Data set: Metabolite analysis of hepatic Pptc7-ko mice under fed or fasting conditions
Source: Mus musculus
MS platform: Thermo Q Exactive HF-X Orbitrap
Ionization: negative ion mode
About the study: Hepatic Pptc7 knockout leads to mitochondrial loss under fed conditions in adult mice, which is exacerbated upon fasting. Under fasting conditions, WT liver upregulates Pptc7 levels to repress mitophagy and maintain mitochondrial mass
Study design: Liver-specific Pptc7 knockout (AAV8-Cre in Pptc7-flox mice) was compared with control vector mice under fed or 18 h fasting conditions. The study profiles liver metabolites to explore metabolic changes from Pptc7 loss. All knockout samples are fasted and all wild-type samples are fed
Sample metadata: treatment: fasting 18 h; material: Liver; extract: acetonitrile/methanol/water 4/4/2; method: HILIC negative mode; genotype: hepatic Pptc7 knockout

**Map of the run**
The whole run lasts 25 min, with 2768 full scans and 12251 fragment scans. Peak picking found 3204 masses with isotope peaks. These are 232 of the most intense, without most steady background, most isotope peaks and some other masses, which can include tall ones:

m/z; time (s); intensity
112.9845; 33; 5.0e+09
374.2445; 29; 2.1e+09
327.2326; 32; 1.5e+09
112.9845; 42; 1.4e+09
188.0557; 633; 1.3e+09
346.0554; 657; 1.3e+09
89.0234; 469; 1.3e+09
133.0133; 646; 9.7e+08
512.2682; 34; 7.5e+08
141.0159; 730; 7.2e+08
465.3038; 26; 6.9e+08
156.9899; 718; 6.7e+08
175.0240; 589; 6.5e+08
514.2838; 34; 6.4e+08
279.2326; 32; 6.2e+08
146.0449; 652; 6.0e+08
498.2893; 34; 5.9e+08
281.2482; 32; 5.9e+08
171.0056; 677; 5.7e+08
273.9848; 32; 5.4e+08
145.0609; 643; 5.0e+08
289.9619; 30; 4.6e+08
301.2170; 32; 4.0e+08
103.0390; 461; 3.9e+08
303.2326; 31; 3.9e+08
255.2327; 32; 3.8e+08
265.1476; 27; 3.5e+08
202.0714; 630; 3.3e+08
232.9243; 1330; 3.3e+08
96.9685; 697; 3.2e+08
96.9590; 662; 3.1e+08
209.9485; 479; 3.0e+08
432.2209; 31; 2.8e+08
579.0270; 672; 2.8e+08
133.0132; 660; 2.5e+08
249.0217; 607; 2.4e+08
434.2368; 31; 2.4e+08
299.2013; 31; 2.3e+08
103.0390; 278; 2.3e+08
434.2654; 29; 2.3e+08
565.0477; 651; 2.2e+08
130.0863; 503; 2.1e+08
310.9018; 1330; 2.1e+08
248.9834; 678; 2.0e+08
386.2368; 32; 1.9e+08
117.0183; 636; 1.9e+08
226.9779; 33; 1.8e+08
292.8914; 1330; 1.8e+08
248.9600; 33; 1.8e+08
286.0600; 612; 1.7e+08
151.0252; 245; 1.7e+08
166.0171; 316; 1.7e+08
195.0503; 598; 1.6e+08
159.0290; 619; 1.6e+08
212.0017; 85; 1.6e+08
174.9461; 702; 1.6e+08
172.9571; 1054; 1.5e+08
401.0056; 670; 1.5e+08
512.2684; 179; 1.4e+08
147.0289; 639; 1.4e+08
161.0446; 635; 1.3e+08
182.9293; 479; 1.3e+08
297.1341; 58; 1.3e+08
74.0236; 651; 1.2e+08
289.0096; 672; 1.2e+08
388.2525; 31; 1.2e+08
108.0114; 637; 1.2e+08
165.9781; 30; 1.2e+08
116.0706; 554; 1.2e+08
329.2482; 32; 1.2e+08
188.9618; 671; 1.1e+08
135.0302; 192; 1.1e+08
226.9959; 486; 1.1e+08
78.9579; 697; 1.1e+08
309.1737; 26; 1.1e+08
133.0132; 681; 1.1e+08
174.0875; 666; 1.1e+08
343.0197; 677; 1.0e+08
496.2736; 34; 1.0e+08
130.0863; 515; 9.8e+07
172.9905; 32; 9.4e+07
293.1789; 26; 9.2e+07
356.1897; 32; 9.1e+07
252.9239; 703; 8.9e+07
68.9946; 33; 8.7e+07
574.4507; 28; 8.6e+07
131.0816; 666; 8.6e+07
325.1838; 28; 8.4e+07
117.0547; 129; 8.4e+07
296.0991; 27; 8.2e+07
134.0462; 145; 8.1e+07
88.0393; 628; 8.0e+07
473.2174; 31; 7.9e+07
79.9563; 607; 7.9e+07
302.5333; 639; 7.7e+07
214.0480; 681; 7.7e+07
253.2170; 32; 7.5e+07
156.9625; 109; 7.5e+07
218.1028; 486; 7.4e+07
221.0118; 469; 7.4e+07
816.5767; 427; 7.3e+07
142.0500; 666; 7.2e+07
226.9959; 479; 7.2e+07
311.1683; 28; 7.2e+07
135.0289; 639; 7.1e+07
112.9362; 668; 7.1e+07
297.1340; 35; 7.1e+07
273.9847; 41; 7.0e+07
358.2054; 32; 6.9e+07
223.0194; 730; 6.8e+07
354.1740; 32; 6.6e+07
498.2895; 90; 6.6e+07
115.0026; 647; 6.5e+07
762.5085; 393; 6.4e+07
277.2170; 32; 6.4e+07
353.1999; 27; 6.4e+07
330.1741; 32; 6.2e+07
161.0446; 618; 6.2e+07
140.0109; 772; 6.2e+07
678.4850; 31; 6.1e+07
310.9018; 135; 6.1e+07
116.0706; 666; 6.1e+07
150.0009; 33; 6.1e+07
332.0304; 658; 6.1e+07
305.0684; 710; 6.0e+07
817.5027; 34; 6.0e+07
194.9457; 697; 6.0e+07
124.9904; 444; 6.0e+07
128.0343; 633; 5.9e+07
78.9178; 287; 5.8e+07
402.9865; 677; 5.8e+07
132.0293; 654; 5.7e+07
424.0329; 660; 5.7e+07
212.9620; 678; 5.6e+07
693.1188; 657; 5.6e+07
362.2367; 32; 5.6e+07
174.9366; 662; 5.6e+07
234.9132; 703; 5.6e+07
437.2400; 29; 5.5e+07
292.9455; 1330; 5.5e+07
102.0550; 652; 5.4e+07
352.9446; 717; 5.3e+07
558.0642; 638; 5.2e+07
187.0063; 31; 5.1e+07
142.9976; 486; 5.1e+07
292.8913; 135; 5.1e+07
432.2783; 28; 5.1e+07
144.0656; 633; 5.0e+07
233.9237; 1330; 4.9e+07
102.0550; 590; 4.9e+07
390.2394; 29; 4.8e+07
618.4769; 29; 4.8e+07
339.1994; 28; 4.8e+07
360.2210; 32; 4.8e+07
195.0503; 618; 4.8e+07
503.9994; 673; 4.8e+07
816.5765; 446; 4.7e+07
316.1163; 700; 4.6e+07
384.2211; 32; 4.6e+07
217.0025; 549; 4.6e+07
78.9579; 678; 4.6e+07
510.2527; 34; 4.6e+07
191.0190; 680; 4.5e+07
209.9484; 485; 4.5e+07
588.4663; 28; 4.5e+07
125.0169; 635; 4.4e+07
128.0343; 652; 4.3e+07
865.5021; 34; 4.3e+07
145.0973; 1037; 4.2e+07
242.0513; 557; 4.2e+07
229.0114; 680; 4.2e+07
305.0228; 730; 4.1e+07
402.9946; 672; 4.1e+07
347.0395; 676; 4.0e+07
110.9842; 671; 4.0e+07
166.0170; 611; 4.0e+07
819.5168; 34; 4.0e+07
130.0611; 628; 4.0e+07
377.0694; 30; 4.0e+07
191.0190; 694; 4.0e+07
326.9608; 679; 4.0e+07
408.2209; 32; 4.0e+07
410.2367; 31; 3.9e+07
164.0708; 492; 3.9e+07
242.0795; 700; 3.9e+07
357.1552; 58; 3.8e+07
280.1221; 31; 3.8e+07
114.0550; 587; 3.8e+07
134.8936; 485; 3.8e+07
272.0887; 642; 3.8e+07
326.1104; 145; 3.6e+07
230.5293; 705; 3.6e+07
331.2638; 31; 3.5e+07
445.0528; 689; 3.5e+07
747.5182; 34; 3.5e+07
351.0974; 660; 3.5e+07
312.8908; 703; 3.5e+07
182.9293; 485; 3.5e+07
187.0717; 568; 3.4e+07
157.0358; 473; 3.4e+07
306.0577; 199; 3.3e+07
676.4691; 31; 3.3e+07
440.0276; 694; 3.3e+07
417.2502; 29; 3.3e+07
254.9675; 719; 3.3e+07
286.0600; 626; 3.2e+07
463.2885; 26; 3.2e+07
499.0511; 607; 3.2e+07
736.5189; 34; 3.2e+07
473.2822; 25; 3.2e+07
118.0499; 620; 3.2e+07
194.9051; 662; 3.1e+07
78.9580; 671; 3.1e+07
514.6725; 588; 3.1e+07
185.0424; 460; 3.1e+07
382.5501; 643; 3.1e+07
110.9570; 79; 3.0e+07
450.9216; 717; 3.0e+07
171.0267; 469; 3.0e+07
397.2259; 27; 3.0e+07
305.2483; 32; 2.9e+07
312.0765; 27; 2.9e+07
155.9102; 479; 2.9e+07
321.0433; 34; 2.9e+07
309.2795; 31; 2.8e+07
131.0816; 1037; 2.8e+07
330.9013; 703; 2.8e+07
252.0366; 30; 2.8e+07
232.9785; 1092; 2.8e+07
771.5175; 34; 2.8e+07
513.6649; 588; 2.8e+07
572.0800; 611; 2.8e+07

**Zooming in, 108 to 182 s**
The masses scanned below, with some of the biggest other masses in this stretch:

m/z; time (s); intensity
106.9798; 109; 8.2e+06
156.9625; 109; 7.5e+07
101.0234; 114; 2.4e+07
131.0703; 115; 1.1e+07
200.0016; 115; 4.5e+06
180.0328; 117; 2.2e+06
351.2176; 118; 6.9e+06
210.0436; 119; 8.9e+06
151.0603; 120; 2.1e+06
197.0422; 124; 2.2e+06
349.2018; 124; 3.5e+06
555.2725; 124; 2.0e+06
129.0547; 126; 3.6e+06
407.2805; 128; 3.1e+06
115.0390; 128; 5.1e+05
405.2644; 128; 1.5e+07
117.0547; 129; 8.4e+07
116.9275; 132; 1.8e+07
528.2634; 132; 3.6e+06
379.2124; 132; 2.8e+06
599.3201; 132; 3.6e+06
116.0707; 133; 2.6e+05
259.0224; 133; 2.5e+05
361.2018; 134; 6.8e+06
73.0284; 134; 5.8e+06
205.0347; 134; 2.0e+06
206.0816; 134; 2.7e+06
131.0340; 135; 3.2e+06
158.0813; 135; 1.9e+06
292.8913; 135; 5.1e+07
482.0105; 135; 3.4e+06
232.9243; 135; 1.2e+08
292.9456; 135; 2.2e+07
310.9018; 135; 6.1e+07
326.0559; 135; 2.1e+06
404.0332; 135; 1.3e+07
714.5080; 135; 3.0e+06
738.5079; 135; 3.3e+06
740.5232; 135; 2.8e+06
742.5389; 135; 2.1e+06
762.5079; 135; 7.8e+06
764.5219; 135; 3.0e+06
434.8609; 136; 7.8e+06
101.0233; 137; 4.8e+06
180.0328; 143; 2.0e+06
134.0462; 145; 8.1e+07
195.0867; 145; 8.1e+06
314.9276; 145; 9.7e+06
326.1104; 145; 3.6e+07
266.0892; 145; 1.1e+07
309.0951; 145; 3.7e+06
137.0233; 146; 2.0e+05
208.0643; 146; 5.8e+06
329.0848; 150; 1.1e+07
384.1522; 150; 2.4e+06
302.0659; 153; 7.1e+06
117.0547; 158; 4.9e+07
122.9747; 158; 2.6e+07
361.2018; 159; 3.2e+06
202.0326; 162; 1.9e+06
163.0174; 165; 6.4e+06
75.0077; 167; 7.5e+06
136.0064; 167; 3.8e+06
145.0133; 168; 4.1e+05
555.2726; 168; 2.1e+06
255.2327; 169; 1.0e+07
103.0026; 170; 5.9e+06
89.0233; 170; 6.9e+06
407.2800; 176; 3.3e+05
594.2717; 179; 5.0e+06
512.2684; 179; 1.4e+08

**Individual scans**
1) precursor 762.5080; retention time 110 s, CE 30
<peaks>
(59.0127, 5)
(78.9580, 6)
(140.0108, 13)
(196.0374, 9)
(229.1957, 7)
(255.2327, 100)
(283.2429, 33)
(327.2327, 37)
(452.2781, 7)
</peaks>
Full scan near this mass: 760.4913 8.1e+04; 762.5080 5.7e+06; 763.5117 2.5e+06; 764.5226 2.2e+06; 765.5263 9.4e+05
Level 3: PE 16:0_22:6 | C43H74NO8P | [M-H]-. Chain lengths come from the fragments; sn-positions and double-bond positions are open.
Fragment ions: 452.2781 C28H38NO4-; 229.1957 C17H25-; 196.0374 C5H11NO5P-; 140.0108 C2H7NO4P-; 78.9580 O3P-; 59.0127 C2H3O2-

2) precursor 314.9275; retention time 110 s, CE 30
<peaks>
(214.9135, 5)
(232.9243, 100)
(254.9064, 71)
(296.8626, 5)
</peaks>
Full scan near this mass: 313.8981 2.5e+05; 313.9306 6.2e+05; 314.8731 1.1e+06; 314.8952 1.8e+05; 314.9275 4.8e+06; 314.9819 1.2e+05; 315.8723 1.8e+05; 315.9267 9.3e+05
Reads as inorganic or metal-containing ion.

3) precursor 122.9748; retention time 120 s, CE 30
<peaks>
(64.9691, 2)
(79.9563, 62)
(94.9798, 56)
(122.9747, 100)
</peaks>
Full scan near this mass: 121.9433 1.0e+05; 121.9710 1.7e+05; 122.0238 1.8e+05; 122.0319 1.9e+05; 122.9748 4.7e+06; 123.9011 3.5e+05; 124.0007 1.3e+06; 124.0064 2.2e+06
C2H3O4S-; most likely C2H4O4S as [M-H]-. No structure assigned.
Possible structures for C2H4O4S [M-H]- (probability): Sulfoacetaldehyde, O=CCS(=O)(=O)O 0.39; oxirane-2-sulfonic acid, O=S(=O)(O)C1CO1 0.04; not listed 0.57
Fragment ions: 122.9747 precursor; 94.9798 CH3O3S-; 64.9691 HO2S-

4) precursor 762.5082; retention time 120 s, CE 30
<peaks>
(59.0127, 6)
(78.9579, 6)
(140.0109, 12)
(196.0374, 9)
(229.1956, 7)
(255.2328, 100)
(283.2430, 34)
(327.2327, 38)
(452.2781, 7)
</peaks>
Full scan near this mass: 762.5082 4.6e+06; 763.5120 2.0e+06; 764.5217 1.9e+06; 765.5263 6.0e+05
PE 16:0_22:6, C43H74NO8P, [M-H]-; phosphatidylethanolamine by its class-specific fragments. Double-bond positions are not determined.
Fragment ions: 452.2781 C28H38NO4-; 229.1956 C17H25-; 196.0374 C5H11NO5P-; 140.0109 C2H7NO4P-; 78.9579 O3P-; 59.0127 C2H3O2-

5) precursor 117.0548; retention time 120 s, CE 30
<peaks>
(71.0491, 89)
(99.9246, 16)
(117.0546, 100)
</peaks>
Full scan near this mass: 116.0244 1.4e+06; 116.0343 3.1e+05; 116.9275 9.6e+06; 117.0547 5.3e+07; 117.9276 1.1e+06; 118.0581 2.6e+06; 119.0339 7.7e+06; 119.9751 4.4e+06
The ion is C5H9O3-.
Fragment ions: 117.0546 precursor; 71.0491 C4H7O-

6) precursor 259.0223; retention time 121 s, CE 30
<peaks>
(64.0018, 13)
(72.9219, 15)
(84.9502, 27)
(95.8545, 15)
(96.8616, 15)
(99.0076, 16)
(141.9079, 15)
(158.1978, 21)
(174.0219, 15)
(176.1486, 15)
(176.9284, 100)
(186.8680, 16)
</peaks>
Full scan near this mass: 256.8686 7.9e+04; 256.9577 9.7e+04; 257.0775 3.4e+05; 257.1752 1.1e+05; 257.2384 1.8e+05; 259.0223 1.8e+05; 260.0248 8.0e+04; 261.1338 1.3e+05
Reads as inorganic or metal-containing ion.

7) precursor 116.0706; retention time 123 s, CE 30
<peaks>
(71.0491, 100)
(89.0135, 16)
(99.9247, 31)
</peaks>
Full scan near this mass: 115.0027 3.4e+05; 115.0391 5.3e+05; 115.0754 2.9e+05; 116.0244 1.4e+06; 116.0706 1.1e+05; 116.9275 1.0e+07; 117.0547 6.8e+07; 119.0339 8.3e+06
The ion is C5H10NO2-.
Fragment ions: 71.0491 C4H7O-

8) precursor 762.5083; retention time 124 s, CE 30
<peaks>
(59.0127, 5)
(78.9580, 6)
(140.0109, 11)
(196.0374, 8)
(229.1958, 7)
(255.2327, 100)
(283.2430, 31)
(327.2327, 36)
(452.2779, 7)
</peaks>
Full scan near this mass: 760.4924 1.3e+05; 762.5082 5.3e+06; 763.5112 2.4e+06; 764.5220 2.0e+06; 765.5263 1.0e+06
phosphatidylethanolamine; PE 16:0_22:6; C43H74NO8P; [M-H]-.
Fragment ions: 452.2779 C28H38NO4-; 196.0374 C5H11NO5P-; 140.0109 C2H7NO4P-; 78.9580 O3P-; 59.0127 C2H3O2-

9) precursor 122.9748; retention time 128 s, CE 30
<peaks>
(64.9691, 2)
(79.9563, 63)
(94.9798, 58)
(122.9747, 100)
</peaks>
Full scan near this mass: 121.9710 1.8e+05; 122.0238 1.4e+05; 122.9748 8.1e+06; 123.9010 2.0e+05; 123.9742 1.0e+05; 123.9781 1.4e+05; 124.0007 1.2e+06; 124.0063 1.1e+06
C2H3O4S-; most likely C2H4O4S as [M-H]-. No structure assigned.
Possible structures for C2H4O4S [M-H]- (probability): Sulfoacetaldehyde, O=CCS(=O)(=O)O 0.39; oxirane-2-sulfonic acid, O=S(=O)(O)C1CO1 0.04; not listed 0.57
Fragment ions: 122.9747 precursor; 94.9798 CH3O3S-

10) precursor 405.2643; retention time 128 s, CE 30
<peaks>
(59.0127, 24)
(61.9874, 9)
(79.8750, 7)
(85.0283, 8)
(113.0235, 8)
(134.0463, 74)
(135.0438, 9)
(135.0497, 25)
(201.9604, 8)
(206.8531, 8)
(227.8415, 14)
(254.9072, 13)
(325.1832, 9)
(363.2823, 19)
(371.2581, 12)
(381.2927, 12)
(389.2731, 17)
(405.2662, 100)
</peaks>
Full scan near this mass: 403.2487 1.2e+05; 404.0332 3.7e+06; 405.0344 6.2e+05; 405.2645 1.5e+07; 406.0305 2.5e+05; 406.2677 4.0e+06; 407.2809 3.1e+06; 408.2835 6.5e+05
Unknown.

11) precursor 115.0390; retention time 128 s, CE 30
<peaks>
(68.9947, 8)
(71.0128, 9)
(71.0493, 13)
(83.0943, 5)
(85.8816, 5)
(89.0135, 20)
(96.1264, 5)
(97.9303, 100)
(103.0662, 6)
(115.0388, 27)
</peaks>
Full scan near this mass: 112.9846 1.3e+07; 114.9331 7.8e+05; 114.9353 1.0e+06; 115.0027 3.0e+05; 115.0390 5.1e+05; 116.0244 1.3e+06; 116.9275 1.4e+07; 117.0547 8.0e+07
Unknown. The spectrum may be mixed.

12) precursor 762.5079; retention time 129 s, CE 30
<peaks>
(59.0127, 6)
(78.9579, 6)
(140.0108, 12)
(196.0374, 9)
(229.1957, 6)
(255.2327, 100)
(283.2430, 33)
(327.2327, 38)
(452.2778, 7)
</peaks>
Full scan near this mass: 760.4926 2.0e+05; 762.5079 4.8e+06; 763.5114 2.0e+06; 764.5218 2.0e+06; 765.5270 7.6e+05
PE 16:0_22:6, C43H74NO8P, [M-H]-; phosphatidylethanolamine by its class-specific fragments.
Fragment ions: 452.2778 C28H38NO4-; 229.1957 C17H25-; 196.0374 C5H11NO5P-; 140.0108 C2H7NO4P-; 78.9579 O3P-; 59.0127 C2H3O2-

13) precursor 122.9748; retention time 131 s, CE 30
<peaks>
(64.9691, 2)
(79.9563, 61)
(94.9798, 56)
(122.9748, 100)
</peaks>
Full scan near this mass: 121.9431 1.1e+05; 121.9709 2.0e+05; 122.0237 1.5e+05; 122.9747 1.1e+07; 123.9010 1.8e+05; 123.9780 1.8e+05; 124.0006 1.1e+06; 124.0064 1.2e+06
C2H3O4S-; most likely C2H4O4S as [M-H]-. No structure assigned.
Possible structures for C2H4O4S [M-H]- (probability): Sulfoacetaldehyde, O=CCS(=O)(=O)O 0.39; oxirane-2-sulfonic acid, O=S(=O)(O)C1CO1 0.04; not listed 0.57
Fragment ions: 122.9748 precursor; 94.9798 CH3O3S-

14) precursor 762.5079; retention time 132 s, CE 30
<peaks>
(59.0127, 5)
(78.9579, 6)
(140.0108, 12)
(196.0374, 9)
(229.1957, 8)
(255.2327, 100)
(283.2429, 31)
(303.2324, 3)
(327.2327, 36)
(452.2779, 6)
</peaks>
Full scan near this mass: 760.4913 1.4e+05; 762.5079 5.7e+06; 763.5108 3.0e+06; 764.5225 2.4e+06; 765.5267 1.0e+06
The fragments point to phosphatidylethanolamine: PE 16:0_22:6, C43H74NO8P, [M-H]-.
Fragment ions: 452.2779 C28H38NO4-; 229.1957 C17H25-; 196.0374 C5H11NO5P-; 140.0108 C2H7NO4P-; 78.9579 O3P-; 59.0127 C2H3O2-

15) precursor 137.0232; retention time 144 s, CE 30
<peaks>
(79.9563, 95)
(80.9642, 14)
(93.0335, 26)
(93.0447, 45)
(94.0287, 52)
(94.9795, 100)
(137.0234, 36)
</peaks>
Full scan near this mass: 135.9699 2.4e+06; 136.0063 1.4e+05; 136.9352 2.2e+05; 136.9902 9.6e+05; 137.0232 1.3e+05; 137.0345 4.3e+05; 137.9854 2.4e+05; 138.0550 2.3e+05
C7H5O3-; most likely C7H6O3 as [M-H]-. No structure assigned. The spectrum may be mixed.

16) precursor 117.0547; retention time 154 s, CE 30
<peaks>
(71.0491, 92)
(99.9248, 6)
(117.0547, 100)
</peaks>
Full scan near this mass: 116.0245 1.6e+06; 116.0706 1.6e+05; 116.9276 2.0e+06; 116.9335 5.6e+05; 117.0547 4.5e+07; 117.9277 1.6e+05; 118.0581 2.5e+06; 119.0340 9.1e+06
The ion is C5H9O3-.
Fragment ions: 117.0547 precursor; 71.0491 C4H7O-

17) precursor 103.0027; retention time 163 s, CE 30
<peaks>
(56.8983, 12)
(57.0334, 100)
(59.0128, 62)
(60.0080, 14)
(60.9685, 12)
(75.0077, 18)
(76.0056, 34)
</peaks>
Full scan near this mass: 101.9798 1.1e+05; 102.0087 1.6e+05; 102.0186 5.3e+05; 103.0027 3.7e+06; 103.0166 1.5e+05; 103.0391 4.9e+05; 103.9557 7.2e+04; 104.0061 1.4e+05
Neutral losses: CO to 75.0077, CO2 to 59.0128.

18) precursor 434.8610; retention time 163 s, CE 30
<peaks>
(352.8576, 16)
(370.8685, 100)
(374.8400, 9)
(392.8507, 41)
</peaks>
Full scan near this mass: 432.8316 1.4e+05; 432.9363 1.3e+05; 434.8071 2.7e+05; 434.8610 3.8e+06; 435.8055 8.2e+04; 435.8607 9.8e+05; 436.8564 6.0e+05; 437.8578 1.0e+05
Reads as inorganic or metal-containing ion.

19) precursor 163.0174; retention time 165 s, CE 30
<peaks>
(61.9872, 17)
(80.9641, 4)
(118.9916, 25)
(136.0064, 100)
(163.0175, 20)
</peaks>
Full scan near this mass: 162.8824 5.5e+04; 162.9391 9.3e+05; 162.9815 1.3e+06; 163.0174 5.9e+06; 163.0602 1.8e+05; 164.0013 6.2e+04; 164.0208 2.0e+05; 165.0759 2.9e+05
The ion is C4H7N2O3S-.
Fragment ions: 163.0175 precursor; 136.0064 C3H6NO3S-; 118.9916 C2H3N2O2S-

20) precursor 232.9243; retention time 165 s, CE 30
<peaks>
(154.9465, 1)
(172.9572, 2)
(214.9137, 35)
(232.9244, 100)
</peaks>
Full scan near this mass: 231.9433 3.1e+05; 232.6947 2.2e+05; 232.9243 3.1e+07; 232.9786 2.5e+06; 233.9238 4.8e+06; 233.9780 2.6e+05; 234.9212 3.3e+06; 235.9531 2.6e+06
Reads as inorganic or metal-containing ion.

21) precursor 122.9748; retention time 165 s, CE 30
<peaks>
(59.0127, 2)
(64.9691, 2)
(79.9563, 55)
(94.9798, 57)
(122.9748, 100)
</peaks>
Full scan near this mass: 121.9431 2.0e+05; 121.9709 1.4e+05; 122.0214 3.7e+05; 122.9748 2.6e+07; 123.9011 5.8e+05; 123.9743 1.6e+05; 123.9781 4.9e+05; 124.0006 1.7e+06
C2H3O4S-; most likely C2H4O4S as [M-H]-. No structure assigned.
Possible structures for C2H4O4S [M-H]- (probability): Sulfoacetaldehyde, O=CCS(=O)(=O)O 0.39; oxirane-2-sulfonic acid, O=S(=O)(O)C1CO1 0.04; not listed 0.57
Fragment ions: 122.9748 precursor; 94.9798 CH3O3S-; 64.9691 HO2S-

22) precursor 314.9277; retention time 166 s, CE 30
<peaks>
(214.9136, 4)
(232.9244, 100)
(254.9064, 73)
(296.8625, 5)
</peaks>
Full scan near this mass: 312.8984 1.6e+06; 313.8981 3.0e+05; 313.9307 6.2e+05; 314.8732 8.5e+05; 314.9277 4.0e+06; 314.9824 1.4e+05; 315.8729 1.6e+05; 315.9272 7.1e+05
Reads as inorganic or metal-containing ion.

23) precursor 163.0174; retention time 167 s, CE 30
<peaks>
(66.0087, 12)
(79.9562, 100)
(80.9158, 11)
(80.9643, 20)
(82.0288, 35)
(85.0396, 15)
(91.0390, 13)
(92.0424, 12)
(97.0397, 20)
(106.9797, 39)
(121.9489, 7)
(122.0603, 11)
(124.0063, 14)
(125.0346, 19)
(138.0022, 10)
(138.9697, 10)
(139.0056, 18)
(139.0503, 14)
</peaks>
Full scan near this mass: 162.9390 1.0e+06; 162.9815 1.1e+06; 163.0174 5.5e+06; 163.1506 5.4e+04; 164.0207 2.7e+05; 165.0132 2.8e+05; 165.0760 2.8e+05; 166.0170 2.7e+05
C4H7N2O3S-; most likely C4H8N2O3S as [M-H]-. No structure assigned. This scan alone may not settle the call.
Possible structures for C4H8N2O3S [M-H]- (probability): 2-(cyanomethylamino)ethanesulfonic acid, N#CCNCCS(=O)(=O)O 0.42; not listed 0.58
Fragment ions: 124.0063 C2H6NO3S-; 106.9797 C2H3O3S-; 97.0397 C4H5N2O-; 91.0390 C3H7O3-; 85.0396 C3H5N2O-; 82.0288 C4H4NO-; 80.9643 HO3S-

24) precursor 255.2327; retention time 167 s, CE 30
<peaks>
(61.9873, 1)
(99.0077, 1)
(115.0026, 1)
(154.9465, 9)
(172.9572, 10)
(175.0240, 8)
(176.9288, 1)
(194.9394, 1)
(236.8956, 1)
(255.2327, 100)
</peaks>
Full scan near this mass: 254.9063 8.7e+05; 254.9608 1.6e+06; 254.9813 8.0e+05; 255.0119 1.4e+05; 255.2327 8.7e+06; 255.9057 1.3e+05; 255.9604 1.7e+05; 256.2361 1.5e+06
Unassigned.

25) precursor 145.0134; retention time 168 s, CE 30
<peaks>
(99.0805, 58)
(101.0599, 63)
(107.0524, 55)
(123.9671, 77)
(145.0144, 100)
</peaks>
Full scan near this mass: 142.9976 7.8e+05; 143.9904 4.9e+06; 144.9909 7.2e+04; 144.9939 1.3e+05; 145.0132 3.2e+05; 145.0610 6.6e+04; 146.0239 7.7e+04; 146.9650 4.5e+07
Tentative composition C5H5O5-. This scan alone may not settle the call.

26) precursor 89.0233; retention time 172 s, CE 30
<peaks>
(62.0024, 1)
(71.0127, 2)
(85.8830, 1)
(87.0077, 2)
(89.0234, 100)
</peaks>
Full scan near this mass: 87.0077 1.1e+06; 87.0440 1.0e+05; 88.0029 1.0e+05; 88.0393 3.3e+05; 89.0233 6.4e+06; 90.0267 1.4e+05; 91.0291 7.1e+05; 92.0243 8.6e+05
Tentative composition C3H5O3-.

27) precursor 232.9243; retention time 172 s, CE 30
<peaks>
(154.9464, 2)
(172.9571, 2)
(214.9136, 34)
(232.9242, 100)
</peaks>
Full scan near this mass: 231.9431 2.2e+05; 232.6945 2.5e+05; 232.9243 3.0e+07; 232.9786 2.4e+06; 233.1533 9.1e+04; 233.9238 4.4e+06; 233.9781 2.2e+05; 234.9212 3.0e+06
Reads as inorganic or metal-containing ion.

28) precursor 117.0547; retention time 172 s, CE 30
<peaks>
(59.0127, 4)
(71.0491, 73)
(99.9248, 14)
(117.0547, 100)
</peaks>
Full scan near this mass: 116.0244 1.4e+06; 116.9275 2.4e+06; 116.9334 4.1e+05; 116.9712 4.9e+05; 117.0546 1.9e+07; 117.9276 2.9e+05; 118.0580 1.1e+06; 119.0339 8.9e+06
Neutral losses: CH2O2 to 71.0491.

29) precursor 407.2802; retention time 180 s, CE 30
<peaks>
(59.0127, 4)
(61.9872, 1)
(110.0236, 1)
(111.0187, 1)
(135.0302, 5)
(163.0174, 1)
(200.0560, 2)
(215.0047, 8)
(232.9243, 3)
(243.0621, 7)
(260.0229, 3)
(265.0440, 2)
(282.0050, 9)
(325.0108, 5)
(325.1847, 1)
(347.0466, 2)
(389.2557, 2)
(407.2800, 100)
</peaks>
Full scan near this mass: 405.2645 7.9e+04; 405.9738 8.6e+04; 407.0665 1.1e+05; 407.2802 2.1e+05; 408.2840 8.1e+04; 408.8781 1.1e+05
Unknown.

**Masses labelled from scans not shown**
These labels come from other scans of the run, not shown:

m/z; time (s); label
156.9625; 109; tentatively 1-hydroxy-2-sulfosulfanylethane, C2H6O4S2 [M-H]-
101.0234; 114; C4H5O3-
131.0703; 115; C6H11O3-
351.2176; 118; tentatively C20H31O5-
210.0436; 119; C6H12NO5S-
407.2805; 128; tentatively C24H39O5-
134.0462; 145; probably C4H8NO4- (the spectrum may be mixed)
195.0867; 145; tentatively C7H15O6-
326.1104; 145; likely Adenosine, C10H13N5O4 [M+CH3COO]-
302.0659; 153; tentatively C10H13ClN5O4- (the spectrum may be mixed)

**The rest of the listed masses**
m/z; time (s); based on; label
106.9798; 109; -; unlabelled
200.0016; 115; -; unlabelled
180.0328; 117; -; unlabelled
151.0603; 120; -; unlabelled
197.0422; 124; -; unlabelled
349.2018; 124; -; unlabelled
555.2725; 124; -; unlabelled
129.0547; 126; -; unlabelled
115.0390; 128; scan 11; unlabelled
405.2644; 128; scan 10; unlabelled
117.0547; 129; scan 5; C5H9O3-
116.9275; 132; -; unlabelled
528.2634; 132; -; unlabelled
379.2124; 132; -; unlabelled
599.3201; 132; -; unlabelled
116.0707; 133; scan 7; C5H10NO2-
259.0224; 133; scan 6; probably an inorganic or metal-containing ion
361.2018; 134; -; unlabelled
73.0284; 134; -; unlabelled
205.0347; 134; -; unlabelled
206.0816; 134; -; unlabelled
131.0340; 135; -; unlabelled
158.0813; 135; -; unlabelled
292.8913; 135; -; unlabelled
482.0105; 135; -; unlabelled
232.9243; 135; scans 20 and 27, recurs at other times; probably an inorganic or metal-containing ion (perhaps background, or a peak's tail)
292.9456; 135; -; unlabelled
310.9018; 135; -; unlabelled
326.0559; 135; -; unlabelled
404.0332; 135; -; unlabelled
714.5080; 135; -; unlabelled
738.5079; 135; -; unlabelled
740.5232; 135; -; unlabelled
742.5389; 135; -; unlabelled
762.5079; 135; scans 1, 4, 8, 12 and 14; PE 16:0_22:6, C43H74NO8P [M-H]-
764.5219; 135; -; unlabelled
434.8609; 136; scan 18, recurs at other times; probably an inorganic or metal-containing ion (perhaps background, or a peak's tail)
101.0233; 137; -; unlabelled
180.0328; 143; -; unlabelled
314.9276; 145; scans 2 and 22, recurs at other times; probably an inorganic or metal-containing ion (perhaps background, or a peak's tail)
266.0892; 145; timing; probably [M-H]- of the molecule that gives 326.1104 (likely Adenosine)
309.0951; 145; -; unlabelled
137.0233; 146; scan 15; probably C7H6O3 [M-H]- (the spectrum may be mixed)
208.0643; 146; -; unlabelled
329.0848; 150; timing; probably [M+NO3]- of the molecule that gives 326.1104 (likely Adenosine)
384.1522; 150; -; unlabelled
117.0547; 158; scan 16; C5H9O3-
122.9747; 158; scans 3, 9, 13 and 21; probably C2H4O4S [M-H]-
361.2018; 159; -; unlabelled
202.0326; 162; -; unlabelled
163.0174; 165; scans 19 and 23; probably C4H8N2O3S [M-H]-
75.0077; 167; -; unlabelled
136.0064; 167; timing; probably an in-source fragment of the molecule that gives 163.0174 (C4H8N2O3S)
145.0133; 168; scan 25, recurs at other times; tentatively C5H5O5- (perhaps background, or a peak's tail)
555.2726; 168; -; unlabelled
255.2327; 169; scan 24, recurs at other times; unlabelled (perhaps background, or a peak's tail)
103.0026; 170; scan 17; unlabelled
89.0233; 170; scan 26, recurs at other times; tentatively C3H5O3- (perhaps background, or a peak's tail)
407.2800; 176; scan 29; unlabelled
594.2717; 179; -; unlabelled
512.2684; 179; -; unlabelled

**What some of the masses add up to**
- At 145 s, 3 masses probably come from one molecule, likely Adenosine (C10H13N5O4): 326.1104 [M+CH3COO]-, 266.0892 [M-H]- and 329.0848 [M+NO3]-.
- At 165 s, 2 masses probably come from one molecule, C4H8N2O3S: 163.0174 [M-H]- and 136.0064 fragment.